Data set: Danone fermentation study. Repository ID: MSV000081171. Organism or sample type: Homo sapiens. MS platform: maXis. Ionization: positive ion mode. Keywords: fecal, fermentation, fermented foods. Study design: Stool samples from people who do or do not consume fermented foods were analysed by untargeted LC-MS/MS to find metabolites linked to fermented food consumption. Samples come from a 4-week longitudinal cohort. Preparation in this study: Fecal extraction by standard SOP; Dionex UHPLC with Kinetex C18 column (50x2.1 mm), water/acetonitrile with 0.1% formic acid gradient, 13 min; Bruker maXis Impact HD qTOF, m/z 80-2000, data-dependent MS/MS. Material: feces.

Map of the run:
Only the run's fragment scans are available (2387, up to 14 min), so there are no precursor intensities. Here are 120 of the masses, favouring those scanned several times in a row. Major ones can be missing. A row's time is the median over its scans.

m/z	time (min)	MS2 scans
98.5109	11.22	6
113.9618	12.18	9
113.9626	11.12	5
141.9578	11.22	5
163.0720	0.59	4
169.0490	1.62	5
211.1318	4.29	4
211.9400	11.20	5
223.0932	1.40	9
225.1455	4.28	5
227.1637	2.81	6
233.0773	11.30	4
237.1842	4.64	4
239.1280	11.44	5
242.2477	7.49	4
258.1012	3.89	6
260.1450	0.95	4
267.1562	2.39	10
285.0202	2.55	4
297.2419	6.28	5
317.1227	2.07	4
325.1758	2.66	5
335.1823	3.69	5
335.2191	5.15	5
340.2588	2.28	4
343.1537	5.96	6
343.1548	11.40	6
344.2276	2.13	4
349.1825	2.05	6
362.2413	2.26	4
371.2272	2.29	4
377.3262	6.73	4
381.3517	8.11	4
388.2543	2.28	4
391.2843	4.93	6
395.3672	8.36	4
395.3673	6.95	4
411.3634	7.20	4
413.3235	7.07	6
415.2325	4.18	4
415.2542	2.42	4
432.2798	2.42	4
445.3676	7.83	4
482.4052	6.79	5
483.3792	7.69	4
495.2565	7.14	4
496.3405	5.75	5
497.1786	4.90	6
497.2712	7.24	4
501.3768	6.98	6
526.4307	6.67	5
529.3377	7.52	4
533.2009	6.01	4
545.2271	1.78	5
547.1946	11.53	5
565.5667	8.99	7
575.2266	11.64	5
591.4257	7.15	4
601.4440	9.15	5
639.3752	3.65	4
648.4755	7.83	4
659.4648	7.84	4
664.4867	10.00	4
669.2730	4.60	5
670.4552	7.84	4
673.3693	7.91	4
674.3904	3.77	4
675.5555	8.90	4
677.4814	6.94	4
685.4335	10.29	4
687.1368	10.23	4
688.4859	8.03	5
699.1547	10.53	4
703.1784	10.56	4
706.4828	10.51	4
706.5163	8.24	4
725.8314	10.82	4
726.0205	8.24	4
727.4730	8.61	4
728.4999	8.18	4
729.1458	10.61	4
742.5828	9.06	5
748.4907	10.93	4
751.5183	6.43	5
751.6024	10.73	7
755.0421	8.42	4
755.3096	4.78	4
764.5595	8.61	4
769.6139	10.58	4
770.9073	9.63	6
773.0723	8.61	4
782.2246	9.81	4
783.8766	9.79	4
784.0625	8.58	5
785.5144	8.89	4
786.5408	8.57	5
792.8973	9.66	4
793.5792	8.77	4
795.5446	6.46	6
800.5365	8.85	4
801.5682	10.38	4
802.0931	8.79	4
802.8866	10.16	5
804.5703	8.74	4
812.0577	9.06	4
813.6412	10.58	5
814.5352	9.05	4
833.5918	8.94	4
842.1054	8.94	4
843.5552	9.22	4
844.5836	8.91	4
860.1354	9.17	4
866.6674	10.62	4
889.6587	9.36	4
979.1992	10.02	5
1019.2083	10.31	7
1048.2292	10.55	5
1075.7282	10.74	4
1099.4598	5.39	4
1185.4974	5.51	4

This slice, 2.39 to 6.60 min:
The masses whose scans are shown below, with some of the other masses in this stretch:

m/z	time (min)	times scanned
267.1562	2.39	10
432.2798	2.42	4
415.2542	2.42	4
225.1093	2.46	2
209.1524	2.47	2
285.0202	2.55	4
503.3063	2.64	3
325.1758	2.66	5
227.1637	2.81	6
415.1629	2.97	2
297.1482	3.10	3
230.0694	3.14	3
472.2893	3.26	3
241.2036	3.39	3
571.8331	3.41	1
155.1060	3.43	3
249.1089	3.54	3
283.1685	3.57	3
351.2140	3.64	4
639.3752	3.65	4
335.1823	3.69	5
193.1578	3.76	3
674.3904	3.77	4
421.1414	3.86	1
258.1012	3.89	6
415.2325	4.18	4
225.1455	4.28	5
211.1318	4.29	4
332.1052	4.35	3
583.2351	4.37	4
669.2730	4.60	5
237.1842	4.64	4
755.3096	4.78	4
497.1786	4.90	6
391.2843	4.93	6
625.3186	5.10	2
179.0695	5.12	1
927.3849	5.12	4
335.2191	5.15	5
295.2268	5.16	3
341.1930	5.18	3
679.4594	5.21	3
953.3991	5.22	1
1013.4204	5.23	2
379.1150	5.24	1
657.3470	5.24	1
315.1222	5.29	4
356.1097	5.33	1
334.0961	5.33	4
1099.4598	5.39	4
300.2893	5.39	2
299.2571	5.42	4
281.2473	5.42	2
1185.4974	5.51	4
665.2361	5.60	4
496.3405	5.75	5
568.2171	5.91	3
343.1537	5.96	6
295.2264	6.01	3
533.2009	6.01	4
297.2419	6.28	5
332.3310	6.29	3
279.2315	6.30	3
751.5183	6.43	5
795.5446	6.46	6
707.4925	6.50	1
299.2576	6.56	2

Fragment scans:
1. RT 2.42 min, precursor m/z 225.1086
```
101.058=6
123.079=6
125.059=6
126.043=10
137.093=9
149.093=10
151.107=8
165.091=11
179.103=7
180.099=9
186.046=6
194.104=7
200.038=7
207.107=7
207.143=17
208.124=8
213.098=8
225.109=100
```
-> Best ion formula, uncertain: C10H18NaO4+. A better scan would help confirm this.

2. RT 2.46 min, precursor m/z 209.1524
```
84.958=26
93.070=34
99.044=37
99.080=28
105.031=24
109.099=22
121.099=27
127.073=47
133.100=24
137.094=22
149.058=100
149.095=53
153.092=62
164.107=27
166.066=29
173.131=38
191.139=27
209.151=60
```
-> Composition C13H21O2+; not identified further. A better scan would help confirm this.

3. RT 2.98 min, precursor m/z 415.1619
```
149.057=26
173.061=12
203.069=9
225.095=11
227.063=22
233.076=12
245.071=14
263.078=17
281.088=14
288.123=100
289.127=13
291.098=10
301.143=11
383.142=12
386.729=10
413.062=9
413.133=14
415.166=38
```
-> No confident match or formula.

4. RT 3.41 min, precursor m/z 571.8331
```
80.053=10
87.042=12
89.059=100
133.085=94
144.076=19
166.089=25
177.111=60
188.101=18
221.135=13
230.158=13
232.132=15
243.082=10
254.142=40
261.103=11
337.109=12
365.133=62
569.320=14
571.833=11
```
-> Small ions: 144.076 C5H10N3O2+, 89.059 C4H9O2+. Commonly read as 89.059 (polyethylene glycol unit), though other structures fit.

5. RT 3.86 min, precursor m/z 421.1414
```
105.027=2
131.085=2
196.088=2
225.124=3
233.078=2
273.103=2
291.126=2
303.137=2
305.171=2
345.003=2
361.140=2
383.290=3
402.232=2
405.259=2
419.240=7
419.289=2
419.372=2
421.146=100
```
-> Small ions: 131.085 C10H11+.

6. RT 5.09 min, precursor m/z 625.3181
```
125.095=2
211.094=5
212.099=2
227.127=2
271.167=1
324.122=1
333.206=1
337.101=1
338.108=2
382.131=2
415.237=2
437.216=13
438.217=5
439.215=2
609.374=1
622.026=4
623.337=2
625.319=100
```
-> Best ion formula, uncertain: C30H50NaO12+. A better scan would help confirm this. Estimated probability 0.80.
Assigned peaks: 625.319: C30H50NaO12+ (precursor); 333.206: C20H29O4+; 271.167: C16H24NaO2+; 227.127: C12H19O4+; 211.094: C9H16NaO4+; 125.095: C8H13O+
Chance of each structure for C30H50O12 [M+Na]+: CC(CC(=O)O)OC1OC(COC(=O)C(C)(C)C)C(OC(=O)C(C)(C)C)C(OC(=O)C(C)(C)C)C1OC(=O)C(C)(C)C (0.14); none of these (0.86)

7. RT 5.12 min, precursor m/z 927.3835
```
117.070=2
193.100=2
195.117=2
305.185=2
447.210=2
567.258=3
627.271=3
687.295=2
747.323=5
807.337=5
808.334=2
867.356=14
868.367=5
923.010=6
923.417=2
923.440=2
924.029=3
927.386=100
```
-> Precursor loses C6H12O6 to 747.323. Small ions: 117.070 C9H9+.

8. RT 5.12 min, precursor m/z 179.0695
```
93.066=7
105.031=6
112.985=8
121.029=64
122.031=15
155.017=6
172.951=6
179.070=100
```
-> Best ion formula, uncertain: C10H11O3+. Estimated probability 0.53.
Assigned peaks: 179.070: C10H11O3+ (precursor); 121.029: C7H5O2+

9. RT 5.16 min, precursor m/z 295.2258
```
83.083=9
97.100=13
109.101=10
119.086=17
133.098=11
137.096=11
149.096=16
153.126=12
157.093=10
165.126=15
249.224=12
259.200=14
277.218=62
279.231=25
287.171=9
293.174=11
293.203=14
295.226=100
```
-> Composition C18H31O3+; not identified further.

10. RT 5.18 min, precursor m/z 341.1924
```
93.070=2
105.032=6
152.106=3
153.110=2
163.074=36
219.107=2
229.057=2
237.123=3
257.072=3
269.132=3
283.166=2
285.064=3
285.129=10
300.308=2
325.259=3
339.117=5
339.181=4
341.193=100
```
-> Precursor loses C4H8 to 285.129. Small ions: 93.070 C7H9+. Formula candidates: C13H29N2O8+, score 0.26.

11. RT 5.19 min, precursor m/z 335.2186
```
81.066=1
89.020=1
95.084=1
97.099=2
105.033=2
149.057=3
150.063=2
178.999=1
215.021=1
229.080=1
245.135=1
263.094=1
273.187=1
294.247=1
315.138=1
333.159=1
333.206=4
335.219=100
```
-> Best ion formula, uncertain: C18H32NaO4+. A better scan would help confirm this.

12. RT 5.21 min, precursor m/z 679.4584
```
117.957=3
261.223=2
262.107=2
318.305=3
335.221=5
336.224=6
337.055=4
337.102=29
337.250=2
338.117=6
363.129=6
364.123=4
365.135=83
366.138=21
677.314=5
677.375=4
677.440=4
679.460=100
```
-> Best ion formula, uncertain: C33H68NaO12+. This ion alone may not settle the call.

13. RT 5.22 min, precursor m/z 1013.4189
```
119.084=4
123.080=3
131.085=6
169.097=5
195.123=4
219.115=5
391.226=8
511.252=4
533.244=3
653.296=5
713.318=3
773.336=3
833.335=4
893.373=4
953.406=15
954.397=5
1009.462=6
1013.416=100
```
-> Best ion formula, uncertain: C46H70NaO23+. A better scan would help confirm this. Estimated probability 0.79.
Assigned peaks: 1013.416: C46H70NaO23+ (precursor); 953.406: C46H65O21+; 893.373: C42H62NaO19+; 653.296: C27H50NaO16+; 391.226: C26H31O3+; 195.123: C8H19O5+; 131.085: C10H11+; 123.080: C8H11O+

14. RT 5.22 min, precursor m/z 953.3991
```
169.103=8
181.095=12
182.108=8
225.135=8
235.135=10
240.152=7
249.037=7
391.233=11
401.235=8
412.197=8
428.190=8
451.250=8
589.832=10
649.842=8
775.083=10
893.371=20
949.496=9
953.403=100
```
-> Best ion formula, uncertain: C44H66NaO21+. A better scan would help confirm this.

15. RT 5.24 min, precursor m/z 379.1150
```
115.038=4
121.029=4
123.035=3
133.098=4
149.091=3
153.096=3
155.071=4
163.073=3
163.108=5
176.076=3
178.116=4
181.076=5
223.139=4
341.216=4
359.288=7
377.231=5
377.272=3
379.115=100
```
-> Best ion formula, uncertain: C20H20NaO6+. A better scan would help confirm this.

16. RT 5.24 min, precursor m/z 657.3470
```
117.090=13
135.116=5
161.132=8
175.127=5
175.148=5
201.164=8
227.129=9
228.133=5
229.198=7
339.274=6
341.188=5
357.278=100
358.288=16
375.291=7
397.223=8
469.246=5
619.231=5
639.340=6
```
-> Best ion formula, uncertain: C33H53O13+. A better scan would help confirm this. Estimated probability 0.84.
Assigned peaks: 639.340: C33H51O12+; 397.223: C21H33O7+; 375.291: C24H39O3+; 358.288: C24H38O2+•; 357.278: C24H37O2+; 341.188: C25H25O+; 227.129: C12H19O4+; 201.164: C15H21+; 175.148: C13H19+; 161.132: C12H17+; 135.116: C10H15+; 117.090: C6H13O2+

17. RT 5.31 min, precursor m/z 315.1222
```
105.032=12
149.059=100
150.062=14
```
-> Tentatively Diethylene glycol dibenzoate, O=C(OCCOCCOC(=O)c1ccccc1)c1ccccc1 (C18H18O5, [M+H]+). Estimated probability 0.62.
Assigned peaks: 149.059: C9H9O2+
Chance of each structure for C18H18O5 [M+H]+: Diethylene glycol dibenzoate, O=C(OCCOCCOC(=O)c1ccccc1)c1ccccc1 (0.62); none of these (0.38)

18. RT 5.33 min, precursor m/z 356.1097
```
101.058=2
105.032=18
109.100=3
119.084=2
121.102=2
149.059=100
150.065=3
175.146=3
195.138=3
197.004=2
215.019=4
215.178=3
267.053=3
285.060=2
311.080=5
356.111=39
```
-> Formula candidates: C17H19NNaO6+, score 0.13.

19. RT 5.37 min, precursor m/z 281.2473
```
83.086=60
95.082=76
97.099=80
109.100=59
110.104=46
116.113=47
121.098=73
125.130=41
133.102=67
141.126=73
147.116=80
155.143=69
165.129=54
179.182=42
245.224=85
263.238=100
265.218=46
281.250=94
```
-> Possibly a dimer of the ion at 141.126. Small ions: 155.143 C10H19O+, 83.086 C6H11+.

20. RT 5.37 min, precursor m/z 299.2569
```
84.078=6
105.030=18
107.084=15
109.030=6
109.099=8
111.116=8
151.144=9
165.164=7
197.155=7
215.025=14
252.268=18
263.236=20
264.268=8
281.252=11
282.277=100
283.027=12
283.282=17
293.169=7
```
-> Composition C18H35O3+; not identified further. A better scan would help confirm this. Much of the strong signal is not assigned to this ion.

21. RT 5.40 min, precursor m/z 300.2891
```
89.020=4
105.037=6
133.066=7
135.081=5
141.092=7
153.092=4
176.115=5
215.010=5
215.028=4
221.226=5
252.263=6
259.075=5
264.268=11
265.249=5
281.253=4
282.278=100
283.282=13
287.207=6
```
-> Ion C18H38NO2+, likely [M+H]+ of C18H37NO2; structure open. Estimated probability 0.89.
Assigned peaks: 282.278: C18H36NO+; 264.268: C18H34N+; 221.226: C16H29+

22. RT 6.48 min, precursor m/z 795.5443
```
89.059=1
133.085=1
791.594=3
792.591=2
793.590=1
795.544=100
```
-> Best ion formula, uncertain: C39H80NaO14+. This ion alone may not settle the call.

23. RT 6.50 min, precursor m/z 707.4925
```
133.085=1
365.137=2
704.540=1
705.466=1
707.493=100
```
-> Best ion formula, uncertain: C35H72NaO12+. This ion alone may not settle the call.

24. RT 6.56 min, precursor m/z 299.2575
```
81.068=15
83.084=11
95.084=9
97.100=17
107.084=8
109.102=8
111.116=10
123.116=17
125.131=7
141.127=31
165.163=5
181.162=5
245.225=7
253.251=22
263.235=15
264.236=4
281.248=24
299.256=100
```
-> Ion C18H35O3+, likely [M+H]+ of C18H34O3; structure open. Estimated probability 0.87.
Assigned peaks: 299.256: C18H35O3+ (precursor); 281.248: C18H33O2+; 263.235: C18H31O+; 253.251: C17H33O+; 165.163: C12H21+; 141.127: C9H17O+; 123.116: C9H15+; 111.116: C8H15+; 109.102: C8H13+
Chance of each structure for C18H34O3 [M+H]+: 10-Oxooctadecanoic acid, CCCCCCCCC(=O)CCCCCCCCC(=O)O (0.26); FA 18:1+1O, CCCCCCCCC1OC1CCCCCCCC(=O)O (0.05); none of these (0.69)

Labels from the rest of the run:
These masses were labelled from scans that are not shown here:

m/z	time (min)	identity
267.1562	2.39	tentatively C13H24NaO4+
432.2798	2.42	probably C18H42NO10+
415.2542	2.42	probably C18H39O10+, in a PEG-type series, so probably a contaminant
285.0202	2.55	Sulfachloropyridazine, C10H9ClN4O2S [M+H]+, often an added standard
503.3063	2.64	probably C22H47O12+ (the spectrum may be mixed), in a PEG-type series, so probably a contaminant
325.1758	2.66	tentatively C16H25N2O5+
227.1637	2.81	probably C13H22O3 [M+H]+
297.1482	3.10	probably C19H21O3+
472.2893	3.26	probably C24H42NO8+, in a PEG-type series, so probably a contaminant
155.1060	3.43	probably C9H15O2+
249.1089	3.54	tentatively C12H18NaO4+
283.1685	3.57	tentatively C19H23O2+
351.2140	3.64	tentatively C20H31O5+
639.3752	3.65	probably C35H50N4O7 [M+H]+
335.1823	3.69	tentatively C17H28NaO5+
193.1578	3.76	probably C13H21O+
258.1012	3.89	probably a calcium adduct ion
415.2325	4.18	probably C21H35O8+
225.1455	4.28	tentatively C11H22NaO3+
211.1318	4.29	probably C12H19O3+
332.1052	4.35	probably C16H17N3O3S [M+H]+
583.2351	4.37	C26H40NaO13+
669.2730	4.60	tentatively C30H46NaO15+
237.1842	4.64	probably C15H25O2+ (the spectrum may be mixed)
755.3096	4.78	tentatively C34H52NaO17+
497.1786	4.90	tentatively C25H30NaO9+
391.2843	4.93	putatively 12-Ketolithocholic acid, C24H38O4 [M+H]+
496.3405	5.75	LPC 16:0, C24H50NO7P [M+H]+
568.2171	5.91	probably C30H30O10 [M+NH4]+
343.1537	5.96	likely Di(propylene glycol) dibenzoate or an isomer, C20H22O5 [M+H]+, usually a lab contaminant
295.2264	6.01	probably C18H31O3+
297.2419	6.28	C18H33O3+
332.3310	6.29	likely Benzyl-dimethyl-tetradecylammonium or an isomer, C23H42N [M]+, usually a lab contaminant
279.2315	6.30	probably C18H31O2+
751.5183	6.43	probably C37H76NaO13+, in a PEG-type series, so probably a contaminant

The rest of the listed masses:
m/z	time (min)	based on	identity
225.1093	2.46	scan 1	tentatively C10H18NaO4+
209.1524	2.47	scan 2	probably C13H21O2+
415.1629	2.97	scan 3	not assigned
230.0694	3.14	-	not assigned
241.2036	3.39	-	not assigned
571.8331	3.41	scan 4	not assigned
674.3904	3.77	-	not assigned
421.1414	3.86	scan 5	not assigned
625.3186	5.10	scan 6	tentatively C30H50NaO12+
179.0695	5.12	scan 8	tentatively C10H11O3+
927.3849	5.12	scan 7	not assigned
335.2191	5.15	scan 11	tentatively C18H32NaO4+
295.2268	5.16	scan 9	probably C18H31O3+
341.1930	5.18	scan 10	not assigned
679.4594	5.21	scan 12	tentatively C33H68NaO12+
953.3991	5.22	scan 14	tentatively C44H66NaO21+
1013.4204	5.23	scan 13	tentatively C46H70NaO23+
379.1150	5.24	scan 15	tentatively C20H20NaO6+
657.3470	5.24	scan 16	tentatively C33H53O13+
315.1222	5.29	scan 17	tentatively Diethylene glycol dibenzoate, C18H18O5 [M+H]+, usually a lab contaminant
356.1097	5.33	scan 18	not assigned
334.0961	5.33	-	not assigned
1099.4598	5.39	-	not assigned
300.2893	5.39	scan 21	probably C18H37NO2 [M+H]+
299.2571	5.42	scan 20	probably C18H35O3+ (the spectrum may be mixed)
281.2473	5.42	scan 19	not assigned
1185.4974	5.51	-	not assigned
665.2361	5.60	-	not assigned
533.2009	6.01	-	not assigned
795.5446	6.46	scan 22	tentatively C39H80NaO14+, in a PEG-type series, so probably a contaminant
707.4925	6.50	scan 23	tentatively C35H72NaO12+, in a PEG-type series, so probably a contaminant
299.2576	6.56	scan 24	probably C18H34O3 [M+H]+